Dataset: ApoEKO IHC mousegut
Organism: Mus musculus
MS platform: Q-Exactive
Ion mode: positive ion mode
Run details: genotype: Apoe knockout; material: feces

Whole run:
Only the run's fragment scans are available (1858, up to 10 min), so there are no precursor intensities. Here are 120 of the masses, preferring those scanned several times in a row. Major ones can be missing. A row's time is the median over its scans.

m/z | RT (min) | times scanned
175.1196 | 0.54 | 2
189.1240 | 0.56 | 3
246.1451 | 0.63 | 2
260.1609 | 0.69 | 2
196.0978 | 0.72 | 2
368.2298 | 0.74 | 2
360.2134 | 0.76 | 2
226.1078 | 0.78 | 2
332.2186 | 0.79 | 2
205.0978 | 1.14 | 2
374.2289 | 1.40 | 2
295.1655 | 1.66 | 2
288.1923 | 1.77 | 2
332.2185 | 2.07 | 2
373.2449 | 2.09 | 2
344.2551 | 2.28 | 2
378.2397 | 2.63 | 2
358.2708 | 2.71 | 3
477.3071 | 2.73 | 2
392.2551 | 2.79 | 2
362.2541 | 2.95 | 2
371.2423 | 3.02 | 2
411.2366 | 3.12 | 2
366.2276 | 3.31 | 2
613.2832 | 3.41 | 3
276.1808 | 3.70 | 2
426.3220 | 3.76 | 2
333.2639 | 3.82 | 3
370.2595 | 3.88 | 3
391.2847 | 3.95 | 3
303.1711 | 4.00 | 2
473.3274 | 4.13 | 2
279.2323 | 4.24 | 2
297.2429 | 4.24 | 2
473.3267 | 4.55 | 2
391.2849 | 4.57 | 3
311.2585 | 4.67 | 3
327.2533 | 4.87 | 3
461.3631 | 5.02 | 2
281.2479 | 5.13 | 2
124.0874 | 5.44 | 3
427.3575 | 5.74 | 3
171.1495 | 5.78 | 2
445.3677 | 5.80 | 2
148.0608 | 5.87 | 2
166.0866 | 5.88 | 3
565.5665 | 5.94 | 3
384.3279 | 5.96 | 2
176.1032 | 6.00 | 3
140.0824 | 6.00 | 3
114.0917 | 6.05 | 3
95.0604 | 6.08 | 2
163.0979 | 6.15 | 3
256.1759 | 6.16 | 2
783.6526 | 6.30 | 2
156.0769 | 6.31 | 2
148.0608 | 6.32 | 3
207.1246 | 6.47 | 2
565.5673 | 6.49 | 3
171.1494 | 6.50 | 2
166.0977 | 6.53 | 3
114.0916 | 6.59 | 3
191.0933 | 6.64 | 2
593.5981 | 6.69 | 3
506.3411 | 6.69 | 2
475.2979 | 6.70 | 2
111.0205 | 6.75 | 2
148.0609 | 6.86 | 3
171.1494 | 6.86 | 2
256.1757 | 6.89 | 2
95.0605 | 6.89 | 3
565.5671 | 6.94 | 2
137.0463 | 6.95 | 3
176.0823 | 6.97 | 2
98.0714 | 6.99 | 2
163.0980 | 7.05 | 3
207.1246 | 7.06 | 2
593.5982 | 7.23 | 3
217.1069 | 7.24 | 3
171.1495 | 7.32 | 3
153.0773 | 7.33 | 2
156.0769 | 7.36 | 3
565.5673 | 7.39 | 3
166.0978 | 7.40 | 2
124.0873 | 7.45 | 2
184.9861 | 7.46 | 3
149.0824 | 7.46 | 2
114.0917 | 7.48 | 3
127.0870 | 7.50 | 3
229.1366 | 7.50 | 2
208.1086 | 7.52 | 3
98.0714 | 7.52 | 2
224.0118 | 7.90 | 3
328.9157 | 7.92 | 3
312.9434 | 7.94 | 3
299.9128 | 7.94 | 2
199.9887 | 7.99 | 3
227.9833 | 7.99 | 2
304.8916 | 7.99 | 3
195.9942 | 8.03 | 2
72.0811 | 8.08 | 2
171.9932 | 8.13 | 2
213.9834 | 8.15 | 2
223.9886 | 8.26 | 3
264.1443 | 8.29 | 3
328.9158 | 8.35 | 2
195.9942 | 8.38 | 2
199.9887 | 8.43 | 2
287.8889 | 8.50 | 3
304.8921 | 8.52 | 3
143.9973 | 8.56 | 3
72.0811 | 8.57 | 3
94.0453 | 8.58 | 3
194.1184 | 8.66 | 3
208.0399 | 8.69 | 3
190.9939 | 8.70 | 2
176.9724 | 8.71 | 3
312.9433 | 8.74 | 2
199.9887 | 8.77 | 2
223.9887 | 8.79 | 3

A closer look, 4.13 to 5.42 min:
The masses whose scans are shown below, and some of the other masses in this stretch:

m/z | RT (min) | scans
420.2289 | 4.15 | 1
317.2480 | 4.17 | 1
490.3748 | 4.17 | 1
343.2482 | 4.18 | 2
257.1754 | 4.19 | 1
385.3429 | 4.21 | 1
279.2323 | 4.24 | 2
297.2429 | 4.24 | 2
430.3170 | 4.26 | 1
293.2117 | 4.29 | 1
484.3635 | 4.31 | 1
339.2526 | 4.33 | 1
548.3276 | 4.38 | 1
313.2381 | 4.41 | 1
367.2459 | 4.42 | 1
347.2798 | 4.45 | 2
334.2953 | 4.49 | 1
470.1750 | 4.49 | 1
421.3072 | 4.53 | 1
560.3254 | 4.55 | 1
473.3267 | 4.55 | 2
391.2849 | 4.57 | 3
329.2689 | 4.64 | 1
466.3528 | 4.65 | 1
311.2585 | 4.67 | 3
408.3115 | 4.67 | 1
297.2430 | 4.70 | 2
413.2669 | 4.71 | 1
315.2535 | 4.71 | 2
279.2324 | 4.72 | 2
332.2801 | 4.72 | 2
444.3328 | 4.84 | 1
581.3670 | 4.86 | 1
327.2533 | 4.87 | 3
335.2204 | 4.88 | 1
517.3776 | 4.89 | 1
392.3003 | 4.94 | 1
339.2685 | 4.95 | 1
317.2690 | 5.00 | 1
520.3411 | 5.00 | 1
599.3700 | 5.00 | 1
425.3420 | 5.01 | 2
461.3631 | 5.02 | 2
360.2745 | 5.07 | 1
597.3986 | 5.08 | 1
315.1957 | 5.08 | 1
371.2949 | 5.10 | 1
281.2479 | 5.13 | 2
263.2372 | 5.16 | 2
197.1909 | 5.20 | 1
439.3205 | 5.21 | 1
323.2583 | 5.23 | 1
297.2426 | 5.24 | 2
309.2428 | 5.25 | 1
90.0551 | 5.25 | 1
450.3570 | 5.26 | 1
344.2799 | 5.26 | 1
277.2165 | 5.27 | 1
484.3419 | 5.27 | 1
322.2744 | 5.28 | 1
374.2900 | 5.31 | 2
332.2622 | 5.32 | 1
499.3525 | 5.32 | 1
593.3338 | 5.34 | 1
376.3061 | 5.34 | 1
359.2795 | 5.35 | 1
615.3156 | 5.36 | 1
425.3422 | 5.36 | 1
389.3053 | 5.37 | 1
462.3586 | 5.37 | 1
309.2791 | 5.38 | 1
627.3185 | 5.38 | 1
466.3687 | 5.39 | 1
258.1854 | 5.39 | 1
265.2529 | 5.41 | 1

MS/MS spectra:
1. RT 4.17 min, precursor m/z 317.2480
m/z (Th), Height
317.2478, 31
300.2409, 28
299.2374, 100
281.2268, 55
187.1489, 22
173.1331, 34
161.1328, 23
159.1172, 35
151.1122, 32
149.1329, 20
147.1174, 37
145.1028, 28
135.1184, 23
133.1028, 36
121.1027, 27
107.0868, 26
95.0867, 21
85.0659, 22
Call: [M+H]+ of C21H32O2; best candidate, uncertain: pregnenolone, CC(=O)C1CCC2C3CC=C4CC(O)CCC4(C)C3CCC12C. Confidence 0.51. Likely class: Steroids and steroid derivatives.
Chance of each structure for C21H32O2 [M+H]+:
pregnenolone, CC(=O)C1CCC2C3CC=C4CC(O)CCC4(C)C3CCC12C (0.51)
CC(=O)C1CCC2C3CC=C4CCCC(O)C4(C)C3CCC12C (0.05)
none of these (0.44)
Peak assignments:
317.2478 = precursor
299.2374 = C21H31O+ loss of H2O
281.2268 = C21H29+ loss of 2 H2O
187.1489 = C14H19+ loss of C7H14O2
173.1331 = C13H17+ loss of C8H16O2
161.1328 = C12H17+ loss of C9H16O2
159.1172 = C12H15+ loss of C9H18O2
151.1122 = C10H15O+ loss of C11H18O
149.1329 = C11H17+ loss of C10H16O2
147.1174 = C11H15+ loss of C10H18O2
107.0868 = C8H11+
95.0867 = C7H11+
85.0659 = C5H9O+

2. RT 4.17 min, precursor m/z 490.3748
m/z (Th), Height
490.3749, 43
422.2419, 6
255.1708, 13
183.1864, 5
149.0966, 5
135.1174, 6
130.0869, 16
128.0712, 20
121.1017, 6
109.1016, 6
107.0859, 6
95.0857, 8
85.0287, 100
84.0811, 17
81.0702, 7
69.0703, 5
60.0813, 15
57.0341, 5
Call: Tentative formulas, best first: C26H52NO7+ 0.64. Assuming C26H52NO7+: peaks explained: 149.0966 C10H13O+, 135.1174 C10H15+, 109.1016 C8H13+, 107.0859 C8H11+, 95.0857 C7H11+, 85.0287 C4H5O2+, 81.0702 C6H9+, 69.0703 C5H9+, 57.0341 C3H5O+. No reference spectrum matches.

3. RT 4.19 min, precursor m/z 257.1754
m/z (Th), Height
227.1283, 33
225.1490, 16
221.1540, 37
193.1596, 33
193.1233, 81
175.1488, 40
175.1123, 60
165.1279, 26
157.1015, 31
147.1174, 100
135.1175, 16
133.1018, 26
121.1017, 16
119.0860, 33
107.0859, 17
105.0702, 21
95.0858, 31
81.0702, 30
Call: C14H25O4+; most likely C14H24O4 as [M+H]+. No structure assigned. Confidence 0.78.
Peak assignments:
227.1283 = C12H19O4+ loss of C2H6
225.1490 = C13H21O3+ loss of CH4O
221.1540 = C14H21O2+ loss of 2 H2O
193.1596 = C13H21O+ loss of CH2O2 + H2O
193.1233 = C12H17O2+
175.1488 = C13H19+
175.1123 = C12H15O+
165.1279 = C11H17O+ loss of C3H8O3
157.1015 = C12H13+
147.1174 = C11H15+
135.1175 = C10H15+ loss of C4H10O4
133.1018 = C10H13+
119.0860 = C9H11+
107.0859 = C8H11+ loss of C6H14O4
105.0702 = C8H9+
95.0858 = C7H11+ loss of C7H14O4
81.0702 = C6H9+ loss of C8H16O4

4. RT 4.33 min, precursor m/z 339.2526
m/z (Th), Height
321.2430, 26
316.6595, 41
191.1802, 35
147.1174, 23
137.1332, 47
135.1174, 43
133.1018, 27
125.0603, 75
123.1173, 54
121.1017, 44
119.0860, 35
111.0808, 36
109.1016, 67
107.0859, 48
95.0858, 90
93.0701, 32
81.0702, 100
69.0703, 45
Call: C20H35O4+; most likely C20H34O4 as [M+H]+. No structure assigned. Confidence 0.82.
Peak assignments:
321.2430 = C20H33O3+ loss of H2O
191.1802 = C14H23+ loss of C6H12O4
147.1174 = C11H15+ loss of C9H20O4
137.1332 = C10H17+
135.1174 = C10H15+
133.1018 = C10H13+
125.0603 = C7H9O2+
123.1173 = C9H15+
119.0860 = C9H11+
111.0808 = C7H11O+
109.1016 = C8H13+
107.0859 = C8H11+
95.0858 = C7H11+
93.0701 = C7H9+
81.0702 = C6H9+
69.0703 = C5H9+

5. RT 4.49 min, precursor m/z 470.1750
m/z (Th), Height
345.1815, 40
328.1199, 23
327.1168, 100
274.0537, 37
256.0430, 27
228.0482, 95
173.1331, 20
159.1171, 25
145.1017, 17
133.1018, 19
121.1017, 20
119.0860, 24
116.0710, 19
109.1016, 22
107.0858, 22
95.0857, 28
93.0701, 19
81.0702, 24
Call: Tentative formulas, best first: C24H28N3O5S+ 0.54. The first would be C24H27N3O5S as [M+H]+. Assuming C24H28N3O5S+: fragments: 345.1815 C19H25N2O4+, 327.1168 C18H19N2O2S+, 274.0537 C14H12NO3S+, 256.0430 C14H10NO2S+, 228.0482 C13H10NOS+, 173.1331 C13H17+, 159.1171 C12H15+, 145.1017 C11H13+, 133.1018 C10H13+, 119.0860 C9H11+, 116.0710 C5H10NO2+, 109.1016 C8H13+, 107.0858 C8H11+, 95.0857 C7H11+, 93.0701 C7H9+, 81.0702 C6H9+. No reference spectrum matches.

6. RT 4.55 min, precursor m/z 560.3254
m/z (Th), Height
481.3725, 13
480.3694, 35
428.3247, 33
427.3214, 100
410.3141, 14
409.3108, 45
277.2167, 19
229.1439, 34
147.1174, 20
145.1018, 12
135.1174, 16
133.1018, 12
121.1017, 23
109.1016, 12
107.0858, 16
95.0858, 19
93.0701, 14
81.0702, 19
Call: Ion formula C28H50NO8S+; adduct and structure open. Confidence 0.94. Likely class: Steroids and steroid derivatives.
Peak assignments:
480.3694 = C28H50NO5+ loss of SO3
277.2167 = C18H29O2+
229.1439 = C12H21O4+
147.1174 = C11H15+
145.1018 = C11H13+
135.1174 = C10H15+
133.1018 = C10H13+
109.1016 = C8H13+
107.0858 = C8H11+
95.0858 = C7H11+
93.0701 = C7H9+
81.0702 = C6H9+

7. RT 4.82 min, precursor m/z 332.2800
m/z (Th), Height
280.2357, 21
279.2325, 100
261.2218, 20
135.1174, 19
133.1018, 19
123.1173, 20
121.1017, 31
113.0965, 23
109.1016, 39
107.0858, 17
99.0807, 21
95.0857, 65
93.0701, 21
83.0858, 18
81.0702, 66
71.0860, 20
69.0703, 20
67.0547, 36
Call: C18H38NO4+; most likely C18H34O4 as [M+NH4]+. No structure assigned. Confidence 0.97.
Peak assignments:
279.2325 = C18H31O2+ loss of 2 H2O + NH3
261.2218 = C18H29O+
135.1174 = C10H15+
133.1018 = C10H13+
123.1173 = C9H15+
113.0965 = C7H13O+
109.1016 = C8H13+
107.0858 = C8H11+
99.0807 = C6H11O+
95.0857 = C7H11+
93.0701 = C7H9+
83.0858 = C6H11+
81.0702 = C6H9+
71.0860 = C5H11+
69.0703 = C5H9+
67.0547 = C5H7+

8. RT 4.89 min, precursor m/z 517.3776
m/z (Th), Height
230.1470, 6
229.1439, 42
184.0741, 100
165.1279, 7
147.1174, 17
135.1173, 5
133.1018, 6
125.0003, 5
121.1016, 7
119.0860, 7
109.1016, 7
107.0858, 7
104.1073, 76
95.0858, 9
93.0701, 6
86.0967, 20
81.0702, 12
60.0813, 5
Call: Fragments with one fitting formula: 165.1279 C11H17O+, 147.1174 C11H15+, 135.1173 C10H15+, 133.1018 C10H13+, 119.0860 C9H11+, 109.1016 C8H13+, 107.0858 C8H11+, 104.1073 C5H14NO+, 95.0858 C7H11+, 93.0701 C7H9+, 86.0967 C5H12N+, 81.0702 C6H9+, 60.0813 C3H10N+. Possible markers: 104.1073 (choline). Formula: undetermined. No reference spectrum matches.

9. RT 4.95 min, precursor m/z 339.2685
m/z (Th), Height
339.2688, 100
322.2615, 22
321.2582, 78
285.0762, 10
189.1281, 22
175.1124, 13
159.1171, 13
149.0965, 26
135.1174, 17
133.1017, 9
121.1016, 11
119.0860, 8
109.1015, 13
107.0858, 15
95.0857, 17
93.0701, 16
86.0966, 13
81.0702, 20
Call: Mass differences fit H2O to 321.2582. Fragments with one fitting formula: 159.1171 C12H15+, 149.0965 C10H13O+, 135.1174 C10H15+, 133.1017 C10H13+, 119.0860 C9H11+, 109.1015 C8H13+, 107.0858 C8H11+, 95.0857 C7H11+, 93.0701 C7H9+, 86.0966 C5H12N+, 81.0702 C6H9+. Possible markers: 86.0966 (leucine or isoleucine immonium). Formula: undetermined. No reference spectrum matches.

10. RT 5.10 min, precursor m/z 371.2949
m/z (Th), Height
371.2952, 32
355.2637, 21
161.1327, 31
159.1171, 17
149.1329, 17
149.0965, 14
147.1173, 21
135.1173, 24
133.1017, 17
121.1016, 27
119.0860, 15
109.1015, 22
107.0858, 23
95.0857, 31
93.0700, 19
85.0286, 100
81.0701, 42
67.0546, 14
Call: C25H39O2+; most likely C25H42O4 as [M+H-2H2O]+. No structure assigned. Confidence 0.80. Likely class: Steroids and steroid derivatives.
Chance of each structure for C25H42O4 [M+H-2H2O]+:
COC(=O)CCC(C)C1CCC2C3CC(O)C4CC(O)CCC4(C)C3CCC12C (0.11)
Homochenodeoxycholic acid, CC(CCCC(=O)O)C1CCC2C3C(O)CC4CC(O)CCC4(C)C3CCC12C (0.04)
COC(=O)CCC(C)C1CCC2C3CCC4CC(O)CCC4(C)C3C(O)CC12C (0.04)
none of these (0.81)
Peak assignments:
371.2952 = precursor
355.2637 = C24H35O2+ loss of CH4
161.1327 = C12H17+
159.1171 = C12H15+
149.1329 = C11H17+
149.0965 = C10H13O+
147.1173 = C11H15+
135.1173 = C10H15+
133.1017 = C10H13+
119.0860 = C9H11+
109.1015 = C8H13+
107.0858 = C8H11+
95.0857 = C7H11+
93.0700 = C7H9+
85.0286 = C4H5O2+
81.0701 = C6H9+
67.0546 = C5H7+

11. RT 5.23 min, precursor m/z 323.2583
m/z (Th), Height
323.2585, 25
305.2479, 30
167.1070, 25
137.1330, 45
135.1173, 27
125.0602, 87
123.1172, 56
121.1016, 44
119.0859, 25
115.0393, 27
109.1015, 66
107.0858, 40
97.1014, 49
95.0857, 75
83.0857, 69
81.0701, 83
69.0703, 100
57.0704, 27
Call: Ion formula C20H35O3+; adduct and structure open. Confidence 1.00.
Peak assignments:
323.2585 = precursor
305.2479 = C20H33O2+ loss of H2O
167.1070 = C10H15O2+ loss of C10H20O
137.1330 = C10H17+ loss of C10H18O3
135.1173 = C10H15+ loss of C10H20O3
125.0602 = C7H9O2+ loss of C13H26O
123.1172 = C9H15+
119.0859 = C9H11+
115.0393 = C5H7O3+
109.1015 = C8H13+
107.0858 = C8H11+
97.1014 = C7H13+
95.0857 = C7H11+
83.0857 = C6H11+
81.0701 = C6H9+
69.0703 = C5H9+
57.0704 = C4H9+

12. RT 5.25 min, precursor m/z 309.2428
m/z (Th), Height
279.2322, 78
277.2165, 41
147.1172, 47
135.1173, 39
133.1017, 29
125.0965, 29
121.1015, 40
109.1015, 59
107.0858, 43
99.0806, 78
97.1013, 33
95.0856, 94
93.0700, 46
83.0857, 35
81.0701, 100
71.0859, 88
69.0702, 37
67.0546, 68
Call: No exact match. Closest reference: FA 18:1;O2 ([M+H-H2O]+ 297.2424), shifted by +12.0000 (+C). Ion formula C19H33O3+. The link is tentative.
Peak assignments:
279.2322 = C18H31O2+ loss of CH2O
147.1172 = C11H15+ loss of C8H18O3
135.1173 = C10H15+ loss of C9H18O3
133.1017 = C10H13+ loss of C9H20O3
125.0965 = C8H13O+ loss of C11H20O2
109.1015 = C8H13+
107.0858 = C8H11+
99.0806 = C6H11O+
97.1013 = C7H13+
95.0856 = C7H11+
93.0700 = C7H9+
83.0857 = C6H11+
81.0701 = C6H9+
71.0859 = C5H11+
69.0702 = C5H9+
67.0546 = C5H7+

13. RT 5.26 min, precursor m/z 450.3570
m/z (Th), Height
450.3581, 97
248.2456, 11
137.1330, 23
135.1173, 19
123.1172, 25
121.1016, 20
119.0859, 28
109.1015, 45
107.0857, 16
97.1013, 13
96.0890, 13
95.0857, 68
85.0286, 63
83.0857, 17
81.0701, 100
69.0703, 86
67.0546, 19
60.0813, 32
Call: Ion formula C27H48NO4+; adduct and structure open. Confidence 0.99.
Peak assignments:
450.3581 = precursor
137.1330 = C10H17+
135.1173 = C10H15+
123.1172 = C9H15+
119.0859 = C9H11+
109.1015 = C8H13+
107.0857 = C8H11+
97.1013 = C7H13+
95.0857 = C7H11+
85.0286 = C4H5O2+
83.0857 = C6H11+
81.0701 = C6H9+
69.0703 = C5H9+
67.0546 = C5H7+
60.0813 = C3H10N+

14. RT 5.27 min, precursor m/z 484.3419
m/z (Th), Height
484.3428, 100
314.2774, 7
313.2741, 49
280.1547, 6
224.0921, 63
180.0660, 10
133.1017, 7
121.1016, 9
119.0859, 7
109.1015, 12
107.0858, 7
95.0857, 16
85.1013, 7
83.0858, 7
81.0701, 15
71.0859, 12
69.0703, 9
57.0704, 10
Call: Formula C23H50NO7P ([M+H]+), rings plus double bonds: 0. No structure assigned.
Peak assignments:
484.3428 = precursor
313.2741 = C19H37O3+
180.0660 = C9H10NO3+
133.1017 = C10H13+
119.0859 = C9H11+
109.1015 = C8H13+
107.0858 = C8H11+
95.0857 = C7H11+
85.1013 = C6H13+
83.0858 = C6H11+
81.0701 = C6H9+
71.0859 = C5H11+
69.0703 = C5H9+
57.0704 = C4H9+

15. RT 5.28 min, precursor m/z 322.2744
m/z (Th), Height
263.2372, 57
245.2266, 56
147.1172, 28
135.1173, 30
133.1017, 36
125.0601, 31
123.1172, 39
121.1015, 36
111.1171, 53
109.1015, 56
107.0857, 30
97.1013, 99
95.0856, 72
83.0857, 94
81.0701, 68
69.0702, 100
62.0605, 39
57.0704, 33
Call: Ion formula C20H36NO2+; adduct and structure open. Confidence 0.97.
Peak assignments:
263.2372 = C18H31O+ loss of C2H5NO
245.2266 = C18H29+ loss of C2H7NO2
147.1172 = C11H15+ loss of C9H21NO2
135.1173 = C10H15+ loss of C10H21NO2
133.1017 = C10H13+ loss of C10H23NO2
125.0601 = C7H9O2+ loss of C13H27N
123.1172 = C9H15+ loss of C11H21NO2
111.1171 = C8H15+
109.1015 = C8H13+
107.0857 = C8H11+
97.1013 = C7H13+
95.0856 = C7H11+
83.0857 = C6H11+
81.0701 = C6H9+
69.0702 = C5H9+
62.0605 = C2H8NO+
57.0704 = C4H9+

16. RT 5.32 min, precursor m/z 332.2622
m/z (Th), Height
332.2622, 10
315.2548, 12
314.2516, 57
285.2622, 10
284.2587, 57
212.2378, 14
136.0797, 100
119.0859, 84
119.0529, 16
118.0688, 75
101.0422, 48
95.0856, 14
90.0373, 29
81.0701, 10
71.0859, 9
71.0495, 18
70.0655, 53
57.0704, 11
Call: C18H38NO2S+; most likely C18H37NO2S as [M+H]+. No structure assigned. Confidence 0.98.
Peak assignments:
332.2622 = precursor
314.2516 = C18H36NOS+ loss of H2O
284.2587 = C17H34NO2+ loss of CH4S
212.2378 = C14H30N+ loss of C4H8O2S
136.0797 = C5H14NOS+ loss of C13H24O
119.0859 = C9H11+
119.0529 = C5H11OS+
118.0688 = C5H12NS+
101.0422 = C5H9S+
95.0856 = C7H11+
90.0373 = C3H8NS+
81.0701 = C6H9+
71.0859 = C5H11+
71.0495 = C4H7O+
70.0655 = C4H8N+
57.0704 = C4H9+

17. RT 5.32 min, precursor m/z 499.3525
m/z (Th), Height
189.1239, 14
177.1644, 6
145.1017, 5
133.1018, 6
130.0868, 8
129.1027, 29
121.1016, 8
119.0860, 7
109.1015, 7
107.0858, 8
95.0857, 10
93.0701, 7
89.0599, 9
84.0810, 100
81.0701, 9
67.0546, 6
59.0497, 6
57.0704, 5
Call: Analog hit: Lys-HDCA | CC(CCC(=O)NC(CCCCN)C(=O)O)C1CCC2C3CC(O)C4CC(O)CCC4(C)C3CCC12C | [M+H-2H2O]+ | delta +13.9793 | +O -H2. Ion formula C30H47N2O4+. Probably CH2 oxidized to a carbonyl; the site is not known. The formula is firmer than the structure.
Peak assignments:
189.1239 = C8H17N2O3+
145.1017 = C11H13+
133.1018 = C10H13+
130.0868 = C6H12NO2+
129.1027 = C6H13N2O+
119.0860 = C9H11+
109.1015 = C8H13+
107.0858 = C8H11+
95.0857 = C7H11+
93.0701 = C7H9+
84.0810 = C5H10N+
81.0701 = C6H9+
67.0546 = C5H7+

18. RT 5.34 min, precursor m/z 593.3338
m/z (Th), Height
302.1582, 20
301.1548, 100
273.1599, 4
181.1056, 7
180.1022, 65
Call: Ion formula C33H45N4O6+; adduct and structure open. Confidence 1.00. Likely class: Tetrapyrroles and derivatives.
Peak assignments:
301.1548 = C17H21N2O3+
273.1599 = C16H21N2O2+
180.1022 = C10H14NO2+

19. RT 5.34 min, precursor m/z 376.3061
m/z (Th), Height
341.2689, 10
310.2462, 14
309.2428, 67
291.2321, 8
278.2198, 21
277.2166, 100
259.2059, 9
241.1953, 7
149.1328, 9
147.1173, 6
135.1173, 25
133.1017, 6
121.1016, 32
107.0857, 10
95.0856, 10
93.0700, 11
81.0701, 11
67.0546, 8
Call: C20H42NO5+; most likely C20H38O5 as [M+NH4]+. No structure assigned. Confidence 0.98. Likely class: Fatty Acyls.
Peak assignments:
341.2689 = C20H37O4+ loss of H2O + NH3
309.2428 = C19H33O3+
291.2321 = C19H31O2+
277.2166 = C18H29O2+
259.2059 = C18H27O+
149.1328 = C11H17+
147.1173 = C11H15+
135.1173 = C10H15+
133.1017 = C10H13+
107.0857 = C8H11+
95.0856 = C7H11+
93.0700 = C7H9+
81.0701 = C6H9+
67.0546 = C5H7+

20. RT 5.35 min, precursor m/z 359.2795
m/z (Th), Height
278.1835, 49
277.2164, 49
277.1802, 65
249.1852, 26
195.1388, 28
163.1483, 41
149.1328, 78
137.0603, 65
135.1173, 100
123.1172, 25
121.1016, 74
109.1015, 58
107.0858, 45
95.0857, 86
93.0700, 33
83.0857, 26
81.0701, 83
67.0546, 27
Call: Appears at about the same time as scan 19, and together they fit one molecule, C20H38O5, as [M+NH4]+ there and [M+H]+ here. So this ion is probably C20H39O5+.
Peak assignments:
277.2164 = C18H29O2+
195.1388 = C12H19O2+
163.1483 = C12H19+
149.1328 = C11H17+
137.0603 = C8H9O2+
135.1173 = C10H15+
123.1172 = C9H15+
109.1015 = C8H13+
107.0858 = C8H11+
95.0857 = C7H11+
93.0700 = C7H9+
83.0857 = C6H11+
81.0701 = C6H9+
67.0546 = C5H7+

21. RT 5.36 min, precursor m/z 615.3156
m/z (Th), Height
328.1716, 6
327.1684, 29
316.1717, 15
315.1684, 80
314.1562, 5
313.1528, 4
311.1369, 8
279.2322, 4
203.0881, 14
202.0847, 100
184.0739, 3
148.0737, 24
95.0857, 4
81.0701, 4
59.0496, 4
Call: C33H44N4NaO6+; most likely C33H44N4O6 as [M+Na]+. No structure assigned. Confidence 0.95. Likely class: Tetrapyrroles and derivatives.
Chance of each structure for C33H44N4O6 [M+Na]+:
C=CC1=C(C)C(Cc2[nH]c(CC3=C(CCC(=O)O)C(C)C(=CC4NC(=O)C(C)C4CC)N3)c(CCC(=O)O)c2C)NC1=O (0.14)
none of these (0.86)
Peak assignments:
315.1684 = C16H24N2NaO3+
313.1528 = C16H22N2NaO3+
279.2322 = C18H31O2+
202.0847 = C10H13NNaO2+
148.0737 = C7H11NNaO+
95.0857 = C7H11+
81.0701 = C6H9+

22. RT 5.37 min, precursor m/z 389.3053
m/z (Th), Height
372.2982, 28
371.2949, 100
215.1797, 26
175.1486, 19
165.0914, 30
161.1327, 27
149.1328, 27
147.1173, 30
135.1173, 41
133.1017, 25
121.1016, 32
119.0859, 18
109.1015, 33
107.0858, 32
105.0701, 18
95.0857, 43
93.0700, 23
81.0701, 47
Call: Ion formula C25H41O3+; adduct and structure open. Confidence 1.00. Likely class: Steroids and steroid derivatives.
Chance of each structure for C25H42O4 [M+H-H2O]+:
Methyl Deoxycholate, COC(=O)CCC(C)C1CCC2C3CCC4CC(O)CCC4(C)C3CC(O)C12C (0.23)
COC1CCC2(C)C(CCC3C2CC(O)C2(C)C(C(C)CCC(=O)O)CCC32)C1 (0.03)
none of these (0.74)
Peak assignments:
371.2949 = C25H39O2+ loss of H2O
215.1797 = C16H23+ loss of C9H18O3
175.1486 = C13H19+
165.0914 = C10H13O2+
161.1327 = C12H17+
149.1328 = C11H17+
147.1173 = C11H15+
135.1173 = C10H15+
133.1017 = C10H13+
119.0859 = C9H11+
109.1015 = C8H13+
107.0858 = C8H11+
105.0701 = C8H9+
95.0857 = C7H11+
93.0700 = C7H9+
81.0701 = C6H9+

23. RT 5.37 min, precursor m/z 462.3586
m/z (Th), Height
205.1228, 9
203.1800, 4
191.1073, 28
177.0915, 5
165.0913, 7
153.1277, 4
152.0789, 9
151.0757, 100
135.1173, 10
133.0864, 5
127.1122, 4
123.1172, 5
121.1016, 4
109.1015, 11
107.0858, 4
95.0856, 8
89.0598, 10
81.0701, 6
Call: C28H48NO4+; most likely C28H44O4 as [M+NH4]+. No structure assigned. Confidence 0.98. Likely class: Prenol lipids.
Peak assignments:
205.1228 = C13H17O2+
203.1800 = C15H23+
191.1073 = C12H15O2+
177.0915 = C11H13O2+
165.0913 = C10H13O2+
153.1277 = C10H17O+
151.0757 = C9H11O2+
135.1173 = C10H15+
127.1122 = C8H15O+
123.1172 = C9H15+
109.1015 = C8H13+
107.0858 = C8H11+
95.0856 = C7H11+
81.0701 = C6H9+

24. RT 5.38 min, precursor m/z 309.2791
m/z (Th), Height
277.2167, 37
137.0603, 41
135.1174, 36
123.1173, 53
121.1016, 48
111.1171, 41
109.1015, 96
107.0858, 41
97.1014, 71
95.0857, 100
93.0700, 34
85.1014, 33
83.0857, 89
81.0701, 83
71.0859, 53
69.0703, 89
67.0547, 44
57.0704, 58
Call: Ion formula C20H37O2+; adduct and structure open. Confidence 1.00. Likely class: Fatty Acyls.
Peak assignments:
135.1174 = C10H15+ loss of C10H22O2
123.1173 = C9H15+ loss of C11H22O2
111.1171 = C8H15+ loss of C12H22O2
109.1015 = C8H13+
107.0858 = C8H11+
97.1014 = C7H13+
95.0857 = C7H11+
93.0700 = C7H9+
85.1014 = C6H13+
83.0857 = C6H11+
81.0701 = C6H9+
71.0859 = C5H11+
69.0703 = C5H9+
67.0547 = C5H7+
57.0704 = C4H9+

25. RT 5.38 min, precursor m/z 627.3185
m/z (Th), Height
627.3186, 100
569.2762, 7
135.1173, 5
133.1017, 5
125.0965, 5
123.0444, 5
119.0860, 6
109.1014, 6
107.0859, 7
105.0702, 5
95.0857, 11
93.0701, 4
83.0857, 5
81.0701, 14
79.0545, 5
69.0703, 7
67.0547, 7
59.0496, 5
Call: Fragments with one fitting formula: 135.1173 C10H15+, 133.1017 C10H13+, 125.0965 C8H13O+, 123.0444 C7H7O2+, 119.0860 C9H11+, 109.1014 C8H13+, 107.0859 C8H11+, 105.0702 C8H9+, 95.0857 C7H11+, 93.0701 C7H9+, 83.0857 C6H11+, 81.0701 C6H9+, 79.0545 C6H7+, 69.0703 C5H9+, 67.0547 C5H7+, 59.0496 C3H7O+. Formula: undetermined. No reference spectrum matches.

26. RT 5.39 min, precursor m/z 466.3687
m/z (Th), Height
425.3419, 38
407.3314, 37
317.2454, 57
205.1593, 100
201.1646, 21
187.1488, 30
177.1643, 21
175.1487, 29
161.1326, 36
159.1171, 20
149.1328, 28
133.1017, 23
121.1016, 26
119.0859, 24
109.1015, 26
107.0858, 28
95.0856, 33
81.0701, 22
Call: Ion formula probably C31H48NO2+. Another ion of the same compound would help confirm this. Confidence 0.67.
Peak assignments:
425.3419 = C29H45O2+ loss of C2H3N
407.3314 = C29H43O+ loss of C2H5NO
205.1593 = C14H21O+
201.1646 = C15H21+
187.1488 = C14H19+
177.1643 = C13H21+
175.1487 = C13H19+
161.1326 = C12H17+
159.1171 = C12H15+
149.1328 = C11H17+
133.1017 = C10H13+
119.0859 = C9H11+
109.1015 = C8H13+
107.0858 = C8H11+
95.0856 = C7H11+
81.0701 = C6H9+

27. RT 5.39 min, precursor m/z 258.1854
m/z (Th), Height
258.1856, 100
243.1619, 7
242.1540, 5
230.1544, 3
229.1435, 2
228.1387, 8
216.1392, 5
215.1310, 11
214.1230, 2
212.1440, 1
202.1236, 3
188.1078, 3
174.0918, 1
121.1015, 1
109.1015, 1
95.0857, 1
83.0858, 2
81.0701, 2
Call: Ion formula C17H24NO+; adduct and structure open. Confidence 0.99.
Peak assignments:
258.1856 = precursor
243.1619 = C16H21NO+•
242.1540 = C16H20NO+ loss of CH4
230.1544 = C15H20NO+ loss of C2H4
228.1387 = C15H18NO+ loss of C2H6
216.1392 = C14H18NO+ loss of C3H6
215.1310 = C14H17NO+•
214.1230 = C14H16NO+ loss of C3H8
212.1440 = C15H18N+ loss of C2H6O
202.1236 = C13H16NO+ loss of C4H8
188.1078 = C12H14NO+ loss of C5H10
174.0918 = C11H12NO+ loss of C6H12
109.1015 = C8H13+ loss of C9H11NO
95.0857 = C7H11+ loss of C10H13NO
83.0858 = C6H11+ loss of C11H13NO
81.0701 = C6H9+ loss of C11H15NO

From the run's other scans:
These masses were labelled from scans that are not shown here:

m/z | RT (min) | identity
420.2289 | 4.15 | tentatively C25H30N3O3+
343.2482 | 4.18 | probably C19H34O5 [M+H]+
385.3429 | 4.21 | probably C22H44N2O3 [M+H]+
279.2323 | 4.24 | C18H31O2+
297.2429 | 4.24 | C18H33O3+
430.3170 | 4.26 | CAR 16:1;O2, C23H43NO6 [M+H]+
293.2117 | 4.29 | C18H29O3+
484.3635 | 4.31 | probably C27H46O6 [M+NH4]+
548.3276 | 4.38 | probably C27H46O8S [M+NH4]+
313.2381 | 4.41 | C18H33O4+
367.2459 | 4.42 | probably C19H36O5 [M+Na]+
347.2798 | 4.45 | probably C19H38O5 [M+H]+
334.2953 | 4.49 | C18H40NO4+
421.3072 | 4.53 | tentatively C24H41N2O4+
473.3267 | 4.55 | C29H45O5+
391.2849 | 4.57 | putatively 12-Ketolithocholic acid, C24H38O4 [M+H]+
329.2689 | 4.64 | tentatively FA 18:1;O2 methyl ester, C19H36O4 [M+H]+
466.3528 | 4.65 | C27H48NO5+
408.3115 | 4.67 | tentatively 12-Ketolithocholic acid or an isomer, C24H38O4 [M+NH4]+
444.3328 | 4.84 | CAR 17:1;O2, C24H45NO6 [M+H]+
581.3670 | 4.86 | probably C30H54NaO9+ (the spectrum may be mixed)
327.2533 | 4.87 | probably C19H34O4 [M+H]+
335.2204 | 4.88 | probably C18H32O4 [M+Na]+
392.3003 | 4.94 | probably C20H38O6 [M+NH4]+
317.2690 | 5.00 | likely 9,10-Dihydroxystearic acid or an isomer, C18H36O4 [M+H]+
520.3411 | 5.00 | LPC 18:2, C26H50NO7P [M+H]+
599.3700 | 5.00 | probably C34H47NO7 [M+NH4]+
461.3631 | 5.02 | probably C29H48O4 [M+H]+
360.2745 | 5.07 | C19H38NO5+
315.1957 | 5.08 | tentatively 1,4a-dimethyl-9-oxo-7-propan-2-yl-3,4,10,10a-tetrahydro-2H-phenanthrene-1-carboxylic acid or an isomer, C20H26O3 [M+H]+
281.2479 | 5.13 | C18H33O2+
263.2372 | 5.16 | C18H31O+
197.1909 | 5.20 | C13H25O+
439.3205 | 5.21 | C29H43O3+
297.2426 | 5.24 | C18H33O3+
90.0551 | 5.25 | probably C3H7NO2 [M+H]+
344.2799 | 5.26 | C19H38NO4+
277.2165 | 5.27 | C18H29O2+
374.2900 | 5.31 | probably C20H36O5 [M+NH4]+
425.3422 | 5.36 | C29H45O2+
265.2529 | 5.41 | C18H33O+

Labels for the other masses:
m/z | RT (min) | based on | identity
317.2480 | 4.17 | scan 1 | tentatively pregnenolone, C21H32O2 [M+H]+
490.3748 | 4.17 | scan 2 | unassigned
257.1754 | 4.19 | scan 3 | probably C14H24O4 [M+H]+
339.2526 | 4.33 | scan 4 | probably C20H34O4 [M+H]+
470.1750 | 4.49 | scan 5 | unassigned
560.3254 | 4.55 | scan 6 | C28H50NO8S+
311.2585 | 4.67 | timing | probably [M+H-H2O]+ of the molecule that gives 329.2689 (tentatively FA 18:1;O2 methyl ester)
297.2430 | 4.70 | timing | probably [M+H-H2O]+ of the molecule that gives 332.2801 (C18H34O4)
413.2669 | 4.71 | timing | probably [M+Na]+ of the molecule that gives 408.3115 (tentatively 12-Ketolithocholic acid or an isomer)
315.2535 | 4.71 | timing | probably [M+H]+ of the molecule that gives 332.2801 (C18H34O4)
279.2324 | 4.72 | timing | probably [M+H-2H2O]+ of the molecule that gives 332.2801 (C18H34O4)
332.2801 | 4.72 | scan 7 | probably C18H34O4 [M+NH4]+
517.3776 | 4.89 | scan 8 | unassigned
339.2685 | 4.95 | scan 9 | unassigned
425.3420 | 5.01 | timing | probably [M+H-2H2O]+ of the molecule that gives 461.3631 (C29H48O4)
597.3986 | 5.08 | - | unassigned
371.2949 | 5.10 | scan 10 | probably C25H42O4 [M+H-2H2O]+
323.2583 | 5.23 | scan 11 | C20H35O3+
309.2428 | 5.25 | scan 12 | C19H33O3+
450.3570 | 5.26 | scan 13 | C27H48NO4+
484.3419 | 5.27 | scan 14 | probably C23H50NO7P [M+H]+
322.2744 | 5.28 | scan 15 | C20H36NO2+
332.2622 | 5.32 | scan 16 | probably C18H37NO2S [M+H]+
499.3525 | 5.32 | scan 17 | C30H47N2O4+
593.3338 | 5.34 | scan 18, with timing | probably [M+H]+ of the molecule that gives 615.3156 (C33H44N4O6)
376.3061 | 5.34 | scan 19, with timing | probably [M+NH4]+ of the molecule that gives 359.2795 (C20H38O5)
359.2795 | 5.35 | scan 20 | probably C20H38O5 [M+H]+
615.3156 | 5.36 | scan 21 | probably C33H44N4O6 [M+Na]+
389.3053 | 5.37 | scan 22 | C25H41O3+
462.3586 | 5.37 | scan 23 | probably C28H44O4 [M+NH4]+
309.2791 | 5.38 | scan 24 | C20H37O2+
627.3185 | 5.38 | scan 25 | unassigned
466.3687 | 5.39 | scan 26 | tentatively C31H48NO2+
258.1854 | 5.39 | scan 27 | C17H24NO+

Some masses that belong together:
- At 4.64 min, 2 masses probably come from one molecule, tentatively FA 18:1;O2 methyl ester (C19H36O4): 329.2689 [M+H]+ and 311.2585 [M+H-H2O]+.
- At 4.67 min, 2 masses probably come from one molecule, tentatively 12-Ketolithocholic acid or an isomer (C24H38O4): 408.3115 [M+NH4]+ and 413.2669 [M+Na]+.
- At 4.72 min, 4 masses probably come from one molecule, C18H34O4: 332.2801 [M+NH4]+, 315.2535 [M+H]+, 297.2430 [M+H-H2O]+ and 279.2324 [M+H-2H2O]+.
- At 5.02 min, 2 masses probably come from one molecule, C29H48O4: 461.3631 [M+H]+ and 425.3420 [M+H-2H2O]+.
- At 5.35 min, 2 masses probably come from one molecule, C20H38O5: 359.2795 [M+H]+ and 376.3061 [M+NH4]+.
- At 5.36 min, 2 masses probably come from one molecule, C33H44N4O6: 615.3156 [M+Na]+ and 593.3338 [M+H]+.